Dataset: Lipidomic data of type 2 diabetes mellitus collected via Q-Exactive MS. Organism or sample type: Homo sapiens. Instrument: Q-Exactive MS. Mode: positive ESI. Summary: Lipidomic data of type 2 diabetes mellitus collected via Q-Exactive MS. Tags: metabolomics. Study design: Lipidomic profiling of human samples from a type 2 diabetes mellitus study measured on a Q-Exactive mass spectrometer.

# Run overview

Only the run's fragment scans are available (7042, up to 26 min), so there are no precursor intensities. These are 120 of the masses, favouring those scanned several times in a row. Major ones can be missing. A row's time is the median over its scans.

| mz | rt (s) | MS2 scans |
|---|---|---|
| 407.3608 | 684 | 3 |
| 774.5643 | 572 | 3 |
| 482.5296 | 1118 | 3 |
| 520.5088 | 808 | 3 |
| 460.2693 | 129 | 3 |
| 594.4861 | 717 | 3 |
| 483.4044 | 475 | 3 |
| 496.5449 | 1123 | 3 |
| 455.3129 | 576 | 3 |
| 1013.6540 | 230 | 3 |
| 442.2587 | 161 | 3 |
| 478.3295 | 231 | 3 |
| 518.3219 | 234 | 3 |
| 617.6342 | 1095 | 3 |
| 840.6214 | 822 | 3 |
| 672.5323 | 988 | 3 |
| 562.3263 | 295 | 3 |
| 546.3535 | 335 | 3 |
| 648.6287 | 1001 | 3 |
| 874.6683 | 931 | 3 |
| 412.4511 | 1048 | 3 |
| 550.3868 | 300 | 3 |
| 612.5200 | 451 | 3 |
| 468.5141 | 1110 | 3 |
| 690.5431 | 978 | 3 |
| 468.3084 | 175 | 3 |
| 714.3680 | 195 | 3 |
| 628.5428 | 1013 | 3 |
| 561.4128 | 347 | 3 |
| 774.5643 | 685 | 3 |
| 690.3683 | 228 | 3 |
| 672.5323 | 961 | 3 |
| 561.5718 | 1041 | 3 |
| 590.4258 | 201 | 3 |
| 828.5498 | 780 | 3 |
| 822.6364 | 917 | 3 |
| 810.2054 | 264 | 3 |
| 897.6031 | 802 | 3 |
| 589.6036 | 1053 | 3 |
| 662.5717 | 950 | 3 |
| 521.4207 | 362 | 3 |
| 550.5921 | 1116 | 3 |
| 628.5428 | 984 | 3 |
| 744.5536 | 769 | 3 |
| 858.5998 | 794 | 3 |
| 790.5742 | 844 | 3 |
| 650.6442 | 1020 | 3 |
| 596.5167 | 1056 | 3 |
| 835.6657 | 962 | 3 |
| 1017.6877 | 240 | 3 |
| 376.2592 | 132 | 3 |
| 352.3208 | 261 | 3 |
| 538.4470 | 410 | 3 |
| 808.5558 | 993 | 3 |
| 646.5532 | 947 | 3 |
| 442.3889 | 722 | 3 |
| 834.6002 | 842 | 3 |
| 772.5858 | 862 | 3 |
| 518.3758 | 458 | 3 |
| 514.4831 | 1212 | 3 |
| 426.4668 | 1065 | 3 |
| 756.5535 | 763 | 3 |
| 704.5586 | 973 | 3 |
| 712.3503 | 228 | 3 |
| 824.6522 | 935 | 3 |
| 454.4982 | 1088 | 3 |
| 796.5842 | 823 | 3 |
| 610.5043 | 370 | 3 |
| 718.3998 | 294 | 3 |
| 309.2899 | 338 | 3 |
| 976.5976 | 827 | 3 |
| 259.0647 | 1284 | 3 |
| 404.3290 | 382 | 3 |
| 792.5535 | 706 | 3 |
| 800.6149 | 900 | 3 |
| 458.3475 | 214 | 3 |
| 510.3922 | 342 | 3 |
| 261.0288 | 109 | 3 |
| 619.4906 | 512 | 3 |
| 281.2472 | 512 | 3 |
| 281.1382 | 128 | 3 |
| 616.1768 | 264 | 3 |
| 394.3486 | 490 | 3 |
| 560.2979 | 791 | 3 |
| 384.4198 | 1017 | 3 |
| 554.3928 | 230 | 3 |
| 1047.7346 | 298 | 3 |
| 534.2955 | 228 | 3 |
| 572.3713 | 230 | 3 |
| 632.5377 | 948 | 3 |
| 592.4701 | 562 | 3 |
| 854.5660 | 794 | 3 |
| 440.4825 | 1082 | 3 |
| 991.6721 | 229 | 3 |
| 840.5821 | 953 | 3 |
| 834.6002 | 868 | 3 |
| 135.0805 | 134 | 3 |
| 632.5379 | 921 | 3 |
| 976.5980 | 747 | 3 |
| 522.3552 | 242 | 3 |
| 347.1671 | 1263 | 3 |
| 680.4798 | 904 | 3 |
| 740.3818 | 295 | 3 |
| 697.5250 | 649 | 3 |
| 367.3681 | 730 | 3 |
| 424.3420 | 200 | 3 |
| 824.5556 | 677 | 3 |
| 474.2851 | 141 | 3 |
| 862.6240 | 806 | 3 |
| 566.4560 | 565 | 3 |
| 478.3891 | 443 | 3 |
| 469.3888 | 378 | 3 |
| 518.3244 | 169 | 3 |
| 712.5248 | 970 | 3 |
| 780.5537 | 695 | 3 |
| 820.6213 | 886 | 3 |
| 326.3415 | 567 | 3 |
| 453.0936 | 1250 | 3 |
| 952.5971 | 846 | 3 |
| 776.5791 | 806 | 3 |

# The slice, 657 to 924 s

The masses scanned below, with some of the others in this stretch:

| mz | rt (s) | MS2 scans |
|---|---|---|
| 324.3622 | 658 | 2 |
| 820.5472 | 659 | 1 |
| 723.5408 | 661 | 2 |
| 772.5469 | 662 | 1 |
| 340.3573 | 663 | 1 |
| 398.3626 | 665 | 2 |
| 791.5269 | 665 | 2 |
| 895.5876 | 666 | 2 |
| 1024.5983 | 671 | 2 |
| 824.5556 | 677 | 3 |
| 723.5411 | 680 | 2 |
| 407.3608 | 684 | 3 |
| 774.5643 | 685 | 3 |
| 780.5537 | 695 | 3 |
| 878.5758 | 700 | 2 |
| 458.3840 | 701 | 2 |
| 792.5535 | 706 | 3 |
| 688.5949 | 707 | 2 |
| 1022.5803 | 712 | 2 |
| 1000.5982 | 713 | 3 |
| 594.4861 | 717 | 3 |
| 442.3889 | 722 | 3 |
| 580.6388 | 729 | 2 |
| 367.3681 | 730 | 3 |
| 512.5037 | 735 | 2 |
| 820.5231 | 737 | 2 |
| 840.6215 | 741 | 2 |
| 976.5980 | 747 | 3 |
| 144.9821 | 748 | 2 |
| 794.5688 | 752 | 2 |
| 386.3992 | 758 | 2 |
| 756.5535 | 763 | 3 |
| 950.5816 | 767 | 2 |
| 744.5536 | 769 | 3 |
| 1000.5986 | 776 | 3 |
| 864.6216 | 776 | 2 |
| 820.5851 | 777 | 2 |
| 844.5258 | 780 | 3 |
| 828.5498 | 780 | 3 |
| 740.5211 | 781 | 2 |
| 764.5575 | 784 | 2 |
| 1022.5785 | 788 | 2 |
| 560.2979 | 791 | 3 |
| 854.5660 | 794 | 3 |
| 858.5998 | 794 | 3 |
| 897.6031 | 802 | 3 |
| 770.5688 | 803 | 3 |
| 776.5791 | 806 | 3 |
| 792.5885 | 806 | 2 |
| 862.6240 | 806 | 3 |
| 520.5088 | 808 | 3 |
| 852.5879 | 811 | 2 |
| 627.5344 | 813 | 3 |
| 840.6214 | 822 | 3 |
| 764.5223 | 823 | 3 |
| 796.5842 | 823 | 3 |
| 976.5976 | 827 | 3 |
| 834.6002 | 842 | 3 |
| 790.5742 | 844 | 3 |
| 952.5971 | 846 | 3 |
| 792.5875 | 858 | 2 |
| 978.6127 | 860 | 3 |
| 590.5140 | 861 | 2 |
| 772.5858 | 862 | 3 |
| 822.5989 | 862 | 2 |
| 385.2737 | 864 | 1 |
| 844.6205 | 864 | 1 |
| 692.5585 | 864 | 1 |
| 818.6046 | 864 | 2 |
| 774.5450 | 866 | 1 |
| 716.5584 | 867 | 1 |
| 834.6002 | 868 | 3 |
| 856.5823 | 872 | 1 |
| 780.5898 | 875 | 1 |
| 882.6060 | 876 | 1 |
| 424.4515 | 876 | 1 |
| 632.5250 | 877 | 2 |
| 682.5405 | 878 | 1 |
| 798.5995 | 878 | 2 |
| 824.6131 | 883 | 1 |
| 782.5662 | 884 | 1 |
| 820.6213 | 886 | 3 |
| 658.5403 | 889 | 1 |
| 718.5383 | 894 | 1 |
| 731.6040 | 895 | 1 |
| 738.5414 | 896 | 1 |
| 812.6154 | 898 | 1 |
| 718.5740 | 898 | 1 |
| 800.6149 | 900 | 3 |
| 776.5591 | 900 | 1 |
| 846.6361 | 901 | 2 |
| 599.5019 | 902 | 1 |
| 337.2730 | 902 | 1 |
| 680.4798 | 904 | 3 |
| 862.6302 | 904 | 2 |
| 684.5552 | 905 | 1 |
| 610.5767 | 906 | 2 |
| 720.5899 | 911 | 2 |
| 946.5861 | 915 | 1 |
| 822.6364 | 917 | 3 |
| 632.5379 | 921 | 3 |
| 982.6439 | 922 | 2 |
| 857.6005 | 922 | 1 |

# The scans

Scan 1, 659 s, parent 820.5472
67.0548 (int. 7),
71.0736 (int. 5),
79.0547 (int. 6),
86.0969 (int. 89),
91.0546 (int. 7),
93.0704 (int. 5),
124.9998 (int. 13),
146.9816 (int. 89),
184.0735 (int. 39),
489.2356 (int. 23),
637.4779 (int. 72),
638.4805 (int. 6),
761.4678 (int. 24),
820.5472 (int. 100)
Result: Likely formula C44H80NO9P ([M+Na]+, ion C44H80NNaO9P+). Confidence 0.75.
Assigned peaks: 67.0548 C5H7+; 79.0547 C6H7+; 86.0969 C5H12N+; 91.0546 C7H7+; 93.0704 C7H9+; 146.9816 C2H5NaO4P+; 637.4779 C41H66O3P+; 820.5472 precursor

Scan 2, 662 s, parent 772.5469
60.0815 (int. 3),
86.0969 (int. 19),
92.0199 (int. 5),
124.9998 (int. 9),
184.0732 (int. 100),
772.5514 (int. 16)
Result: Probably PC 34:3;O, C42H78NO9P, as [M+H]+. Confidence 0.87.
Assigned peaks: 86.0969 C5H12N+; 124.9998 C2H6O4P+; 184.0732 C5H15NO4P+; 772.5514 precursor

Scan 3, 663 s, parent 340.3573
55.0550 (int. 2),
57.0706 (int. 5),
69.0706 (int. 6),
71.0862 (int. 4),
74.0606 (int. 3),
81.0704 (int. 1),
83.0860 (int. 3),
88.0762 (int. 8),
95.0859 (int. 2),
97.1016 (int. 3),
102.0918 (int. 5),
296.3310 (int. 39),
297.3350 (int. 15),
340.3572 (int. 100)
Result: Ion formula C22H46NO+; adduct and structure open.

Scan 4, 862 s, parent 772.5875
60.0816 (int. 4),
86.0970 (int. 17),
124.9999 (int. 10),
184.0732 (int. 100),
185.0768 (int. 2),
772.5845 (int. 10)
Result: Ion formula C43H83NO8P+; adduct and structure open. Confidence 0.99.
Assigned peaks: 86.0970 C5H12N+; 124.9999 C2H6O4P+; 184.0732 C5H15NO4P+; 772.5845 precursor

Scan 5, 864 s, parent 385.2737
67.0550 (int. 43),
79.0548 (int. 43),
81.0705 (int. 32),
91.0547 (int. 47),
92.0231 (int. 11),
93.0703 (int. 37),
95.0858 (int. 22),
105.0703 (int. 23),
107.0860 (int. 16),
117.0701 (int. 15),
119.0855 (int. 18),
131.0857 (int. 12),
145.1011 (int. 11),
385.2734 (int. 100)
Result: Ion formula C25H37O3+; adduct and structure open. Confidence 0.99.
Assigned peaks: 67.0550 C5H7+; 79.0548 C6H7+; 81.0705 C6H9+; 91.0547 C7H7+; 93.0703 C7H9+; 95.0858 C7H11+; 105.0703 C8H9+; 107.0860 C8H11+; 117.0701 C9H9+; 119.0855 C9H11+; 131.0857 C10H11+; 145.1011 C11H13+; 385.2734 precursor

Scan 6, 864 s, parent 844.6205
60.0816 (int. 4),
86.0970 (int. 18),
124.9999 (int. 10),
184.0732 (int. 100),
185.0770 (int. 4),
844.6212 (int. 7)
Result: Level 3: PC O-42:8 | C50H86NO7P | [M+H]+. Only the total of carbons and double bonds is known.
Assigned peaks: 86.0970 C5H12N+; 124.9999 C2H6O4P+; 184.0732 C5H15NO4P+; 844.6212 precursor

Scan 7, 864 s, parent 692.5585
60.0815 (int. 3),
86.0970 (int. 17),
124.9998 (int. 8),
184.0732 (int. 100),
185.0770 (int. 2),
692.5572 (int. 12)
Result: Lipid: PC O-30:0 (C38H78NO7P, [M+H]+). Sum composition; the individual chains are not resolved.
Assigned peaks: 86.0970 C5H12N+; 124.9998 C2H6O4P+; 184.0732 C5H15NO4P+; 692.5572 precursor

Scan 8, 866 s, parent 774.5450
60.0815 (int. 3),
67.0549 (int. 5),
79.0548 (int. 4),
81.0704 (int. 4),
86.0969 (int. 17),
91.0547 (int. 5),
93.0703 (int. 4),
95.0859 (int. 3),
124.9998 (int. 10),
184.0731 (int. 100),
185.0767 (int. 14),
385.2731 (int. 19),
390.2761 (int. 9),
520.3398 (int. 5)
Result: Ion formula C45H77NO7P+; adduct and structure open. Confidence 0.99.
Assigned peaks: 67.0549 C5H7+; 81.0704 C6H9+; 86.0969 C5H12N+; 91.0547 C7H7+; 93.0703 C7H9+; 124.9998 C2H6O4P+; 184.0731 C5H15NO4P+; 385.2731 C18H42O6P+; 520.3398 C26H51NO7P+

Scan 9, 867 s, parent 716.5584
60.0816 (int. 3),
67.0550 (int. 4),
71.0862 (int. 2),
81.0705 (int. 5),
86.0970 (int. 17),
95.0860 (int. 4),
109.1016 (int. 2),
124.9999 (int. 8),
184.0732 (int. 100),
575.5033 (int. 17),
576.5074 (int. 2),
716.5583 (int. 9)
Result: Level 3: PC O-32:2 | C40H78NO7P | [M+H]+. Sum composition; the individual chains are not resolved.
Assigned peaks: 81.0705 C6H9+; 86.0970 C5H12N+; 95.0860 C7H11+; 124.9999 C2H6O4P+; 184.0732 C5H15NO4P+; 575.5033 C37H67O4+; 716.5583 precursor

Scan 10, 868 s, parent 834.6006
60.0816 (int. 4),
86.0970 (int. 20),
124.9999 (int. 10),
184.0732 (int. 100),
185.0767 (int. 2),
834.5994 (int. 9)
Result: PC 40:6, C48H84NO8P, [M+H]+; phosphatidylcholine by its class-specific fragments. Only the total of carbons and double bonds is known.
Assigned peaks: 86.0970 C5H12N+; 124.9999 C2H6O4P+; 184.0732 C5H15NO4P+; 834.5994 precursor

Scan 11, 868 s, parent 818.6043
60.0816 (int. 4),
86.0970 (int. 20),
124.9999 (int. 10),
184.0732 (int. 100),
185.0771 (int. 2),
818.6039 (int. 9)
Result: [M+H]+ of PC O-40:7, C48H84NO7P (rule-based lipid annotation). Only the total of carbons and double bonds is known.
Assigned peaks: 86.0970 C5H12N+; 124.9999 C2H6O4P+; 184.0732 C5H15NO4P+; 818.6039 precursor

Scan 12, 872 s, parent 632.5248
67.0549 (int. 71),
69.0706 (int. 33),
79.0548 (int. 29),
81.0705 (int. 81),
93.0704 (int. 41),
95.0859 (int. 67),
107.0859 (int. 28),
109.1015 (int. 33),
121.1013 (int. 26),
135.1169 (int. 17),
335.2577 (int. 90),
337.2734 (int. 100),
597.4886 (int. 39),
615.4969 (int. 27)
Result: Lipid: DG 18:2_18:3 (C39H66O5, [M+NH4]+). Chain lengths come from the fragments; sn-positions and double-bond positions are open.
Assigned peaks: 67.0549 C5H7+; 69.0706 C5H9+; 79.0548 C6H7+; 81.0705 C6H9+; 93.0704 C7H9+; 95.0859 C7H11+; 107.0859 C8H11+; 109.1015 C8H13+; 121.1013 C9H13+; 135.1169 C10H15+; 597.4886 C39H65O4+

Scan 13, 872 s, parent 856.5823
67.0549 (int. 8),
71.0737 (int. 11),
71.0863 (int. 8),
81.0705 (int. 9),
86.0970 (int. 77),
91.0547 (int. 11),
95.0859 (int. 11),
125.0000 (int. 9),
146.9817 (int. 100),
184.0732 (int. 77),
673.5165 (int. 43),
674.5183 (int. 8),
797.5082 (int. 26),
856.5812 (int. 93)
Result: Appears at about the same time as scan 10, and together they fit one molecule, C48H84NO8P, as [M+H]+ there and [M+Na]+ here. The ion is then C48H84NNaO8P+.
Assigned peaks: 67.0549 C5H7+; 71.0863 C5H11+; 81.0705 C6H9+; 86.0970 C5H12N+; 91.0547 C7H7+; 95.0859 C7H11+; 146.9817 C2H5NaO4P+; 856.5812 precursor

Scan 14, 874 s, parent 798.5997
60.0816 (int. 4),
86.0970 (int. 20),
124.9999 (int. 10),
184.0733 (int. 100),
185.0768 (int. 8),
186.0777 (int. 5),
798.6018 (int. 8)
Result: Ion formula C45H85NO8P+; adduct and structure open. Confidence 0.99.
Assigned peaks: 86.0970 C5H12N+; 124.9999 C2H6O4P+; 184.0733 C5H15NO4P+; 798.6018 precursor

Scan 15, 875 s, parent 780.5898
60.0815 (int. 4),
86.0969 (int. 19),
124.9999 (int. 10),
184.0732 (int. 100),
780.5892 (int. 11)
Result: Ion formula C45H83NO7P+; adduct and structure open. Confidence 0.99.
Assigned peaks: 86.0969 C5H12N+; 124.9999 C2H6O4P+; 184.0732 C5H15NO4P+; 780.5892 precursor

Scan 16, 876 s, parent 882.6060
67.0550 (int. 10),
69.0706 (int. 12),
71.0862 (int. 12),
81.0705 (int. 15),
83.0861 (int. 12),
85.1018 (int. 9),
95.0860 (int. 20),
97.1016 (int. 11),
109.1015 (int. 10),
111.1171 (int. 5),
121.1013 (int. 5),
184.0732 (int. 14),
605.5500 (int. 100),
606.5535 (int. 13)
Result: Level 3: PI 36:1 | C45H85O13P | [M+NH4]+.
Assigned peaks: 67.0550 C5H7+; 69.0706 C5H9+; 71.0862 C5H11+; 81.0705 C6H9+; 83.0861 C6H11+; 85.1018 C6H13+; 95.0860 C7H11+; 97.1016 C7H13+; 109.1015 C8H13+; 111.1171 C8H15+; 121.1013 C9H13+

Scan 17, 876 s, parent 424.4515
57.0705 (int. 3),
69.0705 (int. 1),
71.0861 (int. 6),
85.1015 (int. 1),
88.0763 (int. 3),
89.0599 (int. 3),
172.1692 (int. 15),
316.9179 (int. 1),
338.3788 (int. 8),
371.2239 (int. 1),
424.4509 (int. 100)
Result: Ion formula C28H58NO+; adduct and structure open. Confidence 0.98.
Chance of each structure for C28H57NO [M+H]+: N-octadecyldecanamide, CCCCCCCCCCCCCCCCCCNC(=O)CCCCCCCCC, p=0.38; none of these, p=0.62
Assigned peaks: 57.0705 C4H9+; 69.0705 C5H9+; 71.0861 C5H11+; 85.1015 C6H13+; 88.0763 C4H10NO+; 172.1692 C10H22NO+; 338.3788 C23H48N+; 424.4509 precursor

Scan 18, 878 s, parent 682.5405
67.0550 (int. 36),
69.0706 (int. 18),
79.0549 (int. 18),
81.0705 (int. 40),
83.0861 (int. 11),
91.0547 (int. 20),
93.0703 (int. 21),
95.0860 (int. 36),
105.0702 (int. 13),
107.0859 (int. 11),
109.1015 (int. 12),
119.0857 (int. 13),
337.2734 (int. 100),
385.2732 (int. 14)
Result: [M+NH4]+ of DG 18:2_22:6, C43H68O5 (rule-based lipid annotation). Double-bond positions are not determined.
Assigned peaks: 67.0550 C5H7+; 69.0706 C5H9+; 79.0549 C6H7+; 81.0705 C6H9+; 83.0861 C6H11+; 91.0547 C7H7+; 93.0703 C7H9+; 95.0860 C7H11+; 105.0702 C8H9+; 107.0859 C8H11+; 109.1015 C8H13+; 119.0857 C9H11+

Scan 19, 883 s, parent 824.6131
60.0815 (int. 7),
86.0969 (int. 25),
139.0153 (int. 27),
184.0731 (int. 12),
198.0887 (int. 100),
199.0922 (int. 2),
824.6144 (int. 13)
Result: Likely formula C47H86NO8P ([M+H]+, ion C47H87NO8P+). Confidence 0.94.
Assigned peaks: 60.0815 C3H10N+; 86.0969 C5H12N+; 139.0153 C3H8O4P+; 184.0731 C5H15NO4P+; 198.0887 C6H17NO4P+; 824.6144 precursor

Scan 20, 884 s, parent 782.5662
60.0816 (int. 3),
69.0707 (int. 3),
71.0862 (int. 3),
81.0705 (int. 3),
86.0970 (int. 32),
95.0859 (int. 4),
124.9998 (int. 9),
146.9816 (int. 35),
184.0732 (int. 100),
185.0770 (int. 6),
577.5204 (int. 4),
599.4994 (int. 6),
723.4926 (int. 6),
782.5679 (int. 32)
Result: Ion formula C42H82NNaO8P+; adduct and structure open. Confidence 0.95. Class: Glycerophospholipids.
Assigned peaks: 86.0970 C5H12N+; 95.0859 C7H11+; 146.9816 C2H5NaO4P+; 782.5679 precursor

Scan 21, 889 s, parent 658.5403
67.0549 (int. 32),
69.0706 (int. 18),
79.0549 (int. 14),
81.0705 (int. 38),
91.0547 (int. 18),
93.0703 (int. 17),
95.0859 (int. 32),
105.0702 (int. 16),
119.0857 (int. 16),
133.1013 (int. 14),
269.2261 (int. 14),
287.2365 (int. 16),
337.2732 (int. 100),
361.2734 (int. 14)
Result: [M+NH4]+ of DG 18:2_20:4, C41H68O5 (rule-based lipid annotation). Chain lengths come from the fragments; sn-positions and double-bond positions are open.
Assigned peaks: 67.0549 C5H7+; 69.0706 C5H9+; 79.0549 C6H7+; 81.0705 C6H9+; 91.0547 C7H7+; 93.0703 C7H9+; 95.0859 C7H11+; 105.0702 C8H9+; 119.0857 C9H11+; 133.1013 C10H13+

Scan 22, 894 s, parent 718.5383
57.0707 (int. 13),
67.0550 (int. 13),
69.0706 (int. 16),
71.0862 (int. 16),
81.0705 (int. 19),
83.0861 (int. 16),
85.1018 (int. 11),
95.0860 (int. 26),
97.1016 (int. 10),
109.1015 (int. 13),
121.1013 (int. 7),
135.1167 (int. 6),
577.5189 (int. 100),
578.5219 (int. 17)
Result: [M+H]+ of PE 34:1, C39H76NO8P (rule-based lipid annotation). Sum composition; the individual chains are not resolved.
Assigned peaks: 57.0707 C4H9+; 67.0550 C5H7+; 69.0706 C5H9+; 71.0862 C5H11+; 81.0705 C6H9+; 83.0861 C6H11+; 85.1018 C6H13+; 95.0860 C7H11+; 97.1016 C7H13+; 109.1015 C8H13+; 121.1013 C9H13+; 135.1167 C10H15+

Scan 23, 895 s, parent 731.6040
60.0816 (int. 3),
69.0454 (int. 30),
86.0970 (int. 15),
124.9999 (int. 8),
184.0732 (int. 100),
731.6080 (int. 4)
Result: [M+H]+ of SM 36:1;O2, C41H83N2O6P (rule-based lipid annotation).
Assigned peaks: 69.0454 C3H5N2+; 86.0970 C5H12N+; 124.9999 C2H6O4P+; 184.0732 C5H15NO4P+; 731.6080 precursor

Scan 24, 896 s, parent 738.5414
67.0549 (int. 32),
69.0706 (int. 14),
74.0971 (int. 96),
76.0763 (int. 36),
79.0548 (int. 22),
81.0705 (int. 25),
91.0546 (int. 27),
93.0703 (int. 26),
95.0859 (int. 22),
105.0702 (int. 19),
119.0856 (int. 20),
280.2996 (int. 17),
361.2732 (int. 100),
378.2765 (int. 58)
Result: Ion formula C42H77NO7P+; adduct and structure open. Confidence 0.98.
Assigned peaks: 67.0549 C5H7+; 69.0706 C5H9+; 74.0971 C4H12N+; 76.0763 C3H10NO+; 79.0548 C6H7+; 81.0705 C6H9+; 91.0546 C7H7+; 93.0703 C7H9+; 95.0859 C7H11+; 105.0702 C8H9+; 119.0856 C9H11+; 378.2765 C23H38O4+•

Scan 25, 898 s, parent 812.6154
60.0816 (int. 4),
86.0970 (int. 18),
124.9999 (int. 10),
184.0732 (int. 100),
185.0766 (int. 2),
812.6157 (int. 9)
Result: PC 38:3, C46H86NO8P, [M+H]+; phosphatidylcholine by its class-specific fragments.
Assigned peaks: 86.0970 C5H12N+; 124.9999 C2H6O4P+; 184.0732 C5H15NO4P+; 812.6157 precursor

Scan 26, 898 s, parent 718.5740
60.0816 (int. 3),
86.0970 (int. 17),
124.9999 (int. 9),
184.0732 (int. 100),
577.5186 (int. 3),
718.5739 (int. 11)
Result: [M+H]+ of PC O-32:1, C40H80NO7P (rule-based lipid annotation).
Assigned peaks: 86.0970 C5H12N+; 124.9999 C2H6O4P+; 184.0732 C5H15NO4P+; 718.5739 precursor

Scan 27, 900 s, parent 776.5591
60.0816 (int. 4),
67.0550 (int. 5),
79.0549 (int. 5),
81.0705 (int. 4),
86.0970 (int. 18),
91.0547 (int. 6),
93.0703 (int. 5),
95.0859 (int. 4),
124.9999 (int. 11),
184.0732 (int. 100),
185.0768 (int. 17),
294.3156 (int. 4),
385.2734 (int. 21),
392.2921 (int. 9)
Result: Ion formula C45H79NO7P+; adduct and structure open. Confidence 0.98.
Assigned peaks: 67.0550 C5H7+; 79.0549 C6H7+; 81.0705 C6H9+; 86.0970 C5H12N+; 91.0547 C7H7+; 93.0703 C7H9+; 124.9999 C2H6O4P+; 184.0732 C5H15NO4P+; 385.2734 C18H42O6P+

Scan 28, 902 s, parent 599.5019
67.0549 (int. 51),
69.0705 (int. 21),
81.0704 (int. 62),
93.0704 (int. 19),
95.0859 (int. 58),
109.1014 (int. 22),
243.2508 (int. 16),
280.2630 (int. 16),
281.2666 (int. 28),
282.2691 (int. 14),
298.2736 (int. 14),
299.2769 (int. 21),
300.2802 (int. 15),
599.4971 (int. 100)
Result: Small ions: 109.1014 C8H13+, 95.0859 C7H11+, 93.0704 C7H9+, 81.0704 C6H9+, 69.0705 C5H9+, 67.0549 C5H7+. No formula scored well. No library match.

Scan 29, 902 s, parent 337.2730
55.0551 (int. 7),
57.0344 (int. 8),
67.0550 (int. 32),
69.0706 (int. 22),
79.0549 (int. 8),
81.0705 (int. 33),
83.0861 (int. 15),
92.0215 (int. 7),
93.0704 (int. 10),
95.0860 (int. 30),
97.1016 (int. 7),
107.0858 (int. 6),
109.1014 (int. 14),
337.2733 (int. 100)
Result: [M+H-H2O]+ of MG 18:2, C21H38O4. Confidence 0.91.
Assigned peaks: 55.0551 C4H7+; 57.0344 C3H5O+; 67.0550 C5H7+; 69.0706 C5H9+; 79.0549 C6H7+; 81.0705 C6H9+; 83.0861 C6H11+; 93.0704 C7H9+; 95.0860 C7H11+; 97.1016 C7H13+; 107.0858 C8H11+; 109.1014 C8H13+; 337.2733 precursor

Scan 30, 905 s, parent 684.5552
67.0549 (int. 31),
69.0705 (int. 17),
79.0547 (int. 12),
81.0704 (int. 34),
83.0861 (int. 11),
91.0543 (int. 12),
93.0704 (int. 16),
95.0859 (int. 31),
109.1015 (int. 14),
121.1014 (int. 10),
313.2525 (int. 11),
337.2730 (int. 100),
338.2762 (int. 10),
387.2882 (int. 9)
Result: diacylglycerol; DG 18:2_22:5; C43H70O5; [M+NH4]+. Double-bond positions are not determined.
Assigned peaks: 67.0549 C5H7+; 69.0705 C5H9+; 79.0547 C6H7+; 81.0704 C6H9+; 83.0861 C6H11+; 91.0543 C7H7+; 93.0704 C7H9+; 95.0859 C7H11+; 109.1015 C8H13+; 121.1014 C9H13+

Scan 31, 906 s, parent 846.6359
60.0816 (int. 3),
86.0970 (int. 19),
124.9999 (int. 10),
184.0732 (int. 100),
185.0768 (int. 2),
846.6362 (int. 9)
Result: Level 3: PC O-42:7 | C50H88NO7P | [M+H]+. Sum composition; the individual chains are not resolved.
Assigned peaks: 86.0970 C5H12N+; 124.9999 C2H6O4P+; 184.0732 C5H15NO4P+; 846.6362 precursor

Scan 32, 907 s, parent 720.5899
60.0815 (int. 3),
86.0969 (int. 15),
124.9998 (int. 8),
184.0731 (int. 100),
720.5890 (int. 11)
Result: ether phosphatidylcholine; PC O-32:0; C40H82NO7P; [M+H]+.
Assigned peaks: 86.0969 C5H12N+; 124.9998 C2H6O4P+; 184.0731 C5H15NO4P+; 720.5890 precursor

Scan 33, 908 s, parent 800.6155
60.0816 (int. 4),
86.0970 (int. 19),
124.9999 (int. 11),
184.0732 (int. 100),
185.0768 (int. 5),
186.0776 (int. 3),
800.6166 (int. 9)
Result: Ion formula C45H87NO8P+; adduct and structure open. Confidence 1.00. Class: Glycerophospholipids.
Assigned peaks: 86.0970 C5H12N+; 124.9999 C2H6O4P+; 184.0732 C5H15NO4P+; 800.6166 precursor

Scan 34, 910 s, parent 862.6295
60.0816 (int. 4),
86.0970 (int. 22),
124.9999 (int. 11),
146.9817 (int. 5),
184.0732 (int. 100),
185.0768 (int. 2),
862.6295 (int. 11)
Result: Likely formula C50H88NO8P ([M+H]+, ion C50H89NO8P+). Confidence 0.93.
Assigned peaks: 86.0970 C5H12N+; 124.9999 C2H6O4P+; 184.0732 C5H15NO4P+; 862.6295 precursor

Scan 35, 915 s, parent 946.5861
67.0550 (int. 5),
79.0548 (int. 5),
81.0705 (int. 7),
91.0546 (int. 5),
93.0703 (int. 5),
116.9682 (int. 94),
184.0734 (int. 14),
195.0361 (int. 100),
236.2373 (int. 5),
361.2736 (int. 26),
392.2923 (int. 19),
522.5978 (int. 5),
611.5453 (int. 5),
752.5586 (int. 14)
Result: Small ions: 93.0703 C7H9+, 81.0705 C6H9+. No formula scored well. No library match.

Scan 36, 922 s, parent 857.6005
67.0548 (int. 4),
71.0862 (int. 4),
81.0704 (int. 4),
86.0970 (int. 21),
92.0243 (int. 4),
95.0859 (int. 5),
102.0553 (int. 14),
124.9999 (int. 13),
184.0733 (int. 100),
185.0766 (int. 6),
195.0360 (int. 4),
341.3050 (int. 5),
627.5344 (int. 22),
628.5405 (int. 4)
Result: Small ions: 102.0553 C4H8NO2+, 86.0970 C5H12N+. No formula scored well. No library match.

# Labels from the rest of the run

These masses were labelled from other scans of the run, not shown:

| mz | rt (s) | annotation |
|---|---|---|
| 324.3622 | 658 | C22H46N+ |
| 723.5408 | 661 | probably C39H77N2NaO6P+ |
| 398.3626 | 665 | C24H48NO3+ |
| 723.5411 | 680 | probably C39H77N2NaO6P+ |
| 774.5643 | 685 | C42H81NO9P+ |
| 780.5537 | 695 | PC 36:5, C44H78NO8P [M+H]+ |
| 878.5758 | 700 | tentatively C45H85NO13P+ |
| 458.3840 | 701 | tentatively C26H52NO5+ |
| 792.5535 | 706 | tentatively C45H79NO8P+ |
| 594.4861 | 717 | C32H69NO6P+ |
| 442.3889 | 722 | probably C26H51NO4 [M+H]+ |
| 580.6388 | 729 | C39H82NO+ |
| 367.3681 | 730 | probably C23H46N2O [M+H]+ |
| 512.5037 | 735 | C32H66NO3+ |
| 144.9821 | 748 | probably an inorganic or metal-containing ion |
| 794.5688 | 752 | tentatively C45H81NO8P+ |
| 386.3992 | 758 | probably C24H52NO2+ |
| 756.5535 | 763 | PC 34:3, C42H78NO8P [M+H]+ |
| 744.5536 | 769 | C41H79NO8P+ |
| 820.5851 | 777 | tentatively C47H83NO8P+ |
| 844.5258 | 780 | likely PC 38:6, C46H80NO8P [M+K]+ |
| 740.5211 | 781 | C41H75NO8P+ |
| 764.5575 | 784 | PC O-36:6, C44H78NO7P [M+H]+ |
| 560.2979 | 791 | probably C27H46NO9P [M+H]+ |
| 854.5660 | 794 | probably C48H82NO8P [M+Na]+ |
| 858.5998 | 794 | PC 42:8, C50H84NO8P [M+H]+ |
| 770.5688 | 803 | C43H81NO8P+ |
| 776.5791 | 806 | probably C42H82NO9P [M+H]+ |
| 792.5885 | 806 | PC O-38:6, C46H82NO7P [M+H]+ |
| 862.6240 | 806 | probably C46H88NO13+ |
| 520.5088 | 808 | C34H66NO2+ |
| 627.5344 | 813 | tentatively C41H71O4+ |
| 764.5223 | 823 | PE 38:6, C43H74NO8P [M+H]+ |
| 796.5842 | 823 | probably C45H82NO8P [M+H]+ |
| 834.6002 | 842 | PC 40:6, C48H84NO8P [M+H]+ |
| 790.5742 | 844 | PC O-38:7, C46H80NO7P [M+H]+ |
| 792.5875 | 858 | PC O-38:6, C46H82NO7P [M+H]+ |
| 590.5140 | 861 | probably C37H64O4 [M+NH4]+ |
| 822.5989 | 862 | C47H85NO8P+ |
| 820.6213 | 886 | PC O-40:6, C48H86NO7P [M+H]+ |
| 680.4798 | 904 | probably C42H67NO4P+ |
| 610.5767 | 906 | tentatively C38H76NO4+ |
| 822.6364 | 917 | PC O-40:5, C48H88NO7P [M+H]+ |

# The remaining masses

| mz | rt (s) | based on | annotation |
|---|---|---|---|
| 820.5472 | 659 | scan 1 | probably C44H80NO9P [M+Na]+ |
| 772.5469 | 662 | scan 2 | likely PC 34:3;O, C42H78NO9P [M+H]+ |
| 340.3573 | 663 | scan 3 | probably C22H46NO+ |
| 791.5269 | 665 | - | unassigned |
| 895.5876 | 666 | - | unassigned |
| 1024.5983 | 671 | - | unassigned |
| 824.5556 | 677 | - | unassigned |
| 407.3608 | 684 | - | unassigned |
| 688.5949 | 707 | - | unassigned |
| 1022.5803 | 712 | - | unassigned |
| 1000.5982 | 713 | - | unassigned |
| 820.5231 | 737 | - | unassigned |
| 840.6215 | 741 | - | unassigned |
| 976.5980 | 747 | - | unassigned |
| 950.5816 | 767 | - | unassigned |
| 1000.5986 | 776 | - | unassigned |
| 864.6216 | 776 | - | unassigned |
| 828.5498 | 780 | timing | probably [M+Na]+ of the molecule that gives 844.5258 (likely PC 38:6) |
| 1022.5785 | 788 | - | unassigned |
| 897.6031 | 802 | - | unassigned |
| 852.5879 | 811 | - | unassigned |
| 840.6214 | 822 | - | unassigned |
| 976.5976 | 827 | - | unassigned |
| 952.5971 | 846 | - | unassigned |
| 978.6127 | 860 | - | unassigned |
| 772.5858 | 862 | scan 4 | C43H83NO8P+ |
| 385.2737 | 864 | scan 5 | C25H37O3+ |
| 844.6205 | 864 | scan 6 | PC O-42:8, C50H86NO7P [M+H]+ |
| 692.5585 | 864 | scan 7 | PC O-30:0, C38H78NO7P [M+H]+ |
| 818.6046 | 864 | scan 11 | PC O-40:7, C48H84NO7P [M+H]+ |
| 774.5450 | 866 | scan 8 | C45H77NO7P+ |
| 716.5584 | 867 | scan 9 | PC O-32:2, C40H78NO7P [M+H]+ |
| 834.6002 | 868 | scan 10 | PC 40:6, C48H84NO8P [M+H]+ |
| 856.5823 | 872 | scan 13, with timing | probably [M+Na]+ of the molecule that gives 834.6002 (PC 40:6) |
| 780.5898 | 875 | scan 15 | C45H83NO7P+ |
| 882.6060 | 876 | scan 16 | PI 36:1, C45H85O13P [M+NH4]+ |
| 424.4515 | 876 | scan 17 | C28H58NO+ |
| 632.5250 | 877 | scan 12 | DG 18:2_18:3, C39H66O5 [M+NH4]+ |
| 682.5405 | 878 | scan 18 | DG 18:2_22:6, C43H68O5 [M+NH4]+ |
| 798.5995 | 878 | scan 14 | C45H85NO8P+ |
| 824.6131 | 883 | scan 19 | probably C47H86NO8P [M+H]+ |
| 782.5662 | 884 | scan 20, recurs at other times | C42H82NNaO8P+ (perhaps background, or a peak's tail) |
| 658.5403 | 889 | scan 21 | DG 18:2_20:4, C41H68O5 [M+NH4]+ |
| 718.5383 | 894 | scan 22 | PE 34:1, C39H76NO8P [M+H]+ |
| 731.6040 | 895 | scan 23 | SM 36:1;O2, C41H83N2O6P [M+H]+ |
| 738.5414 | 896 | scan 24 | C42H77NO7P+ |
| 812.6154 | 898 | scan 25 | PC 38:3, C46H86NO8P [M+H]+ |
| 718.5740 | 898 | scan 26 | PC O-32:1, C40H80NO7P [M+H]+ |
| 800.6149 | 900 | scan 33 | C45H87NO8P+ |
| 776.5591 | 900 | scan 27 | C45H79NO7P+ |
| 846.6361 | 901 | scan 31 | PC O-42:7, C50H88NO7P [M+H]+ |
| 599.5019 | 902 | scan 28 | unassigned |
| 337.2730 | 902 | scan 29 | MG 18:2, C21H38O4 [M+H-H2O]+ |
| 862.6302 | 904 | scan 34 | probably C50H88NO8P [M+H]+ |
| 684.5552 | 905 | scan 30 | DG 18:2_22:5, C43H70O5 [M+NH4]+ |
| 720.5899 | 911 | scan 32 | PC O-32:0, C40H82NO7P [M+H]+ |
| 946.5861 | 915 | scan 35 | unassigned |
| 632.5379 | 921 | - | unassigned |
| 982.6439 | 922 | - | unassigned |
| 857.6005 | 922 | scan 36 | unassigned |

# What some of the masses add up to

- At 780 s, 2 masses probably come from one molecule, likely PC 38:6 (C46H80NO8P): 844.5258 [M+K]+ and 828.5498 [M+Na]+.
- At 868 s, 2 masses probably come from one molecule, PC 40:6 (C48H84NO8P): 834.6002 [M+H]+ and 856.5823 [M+Na]+.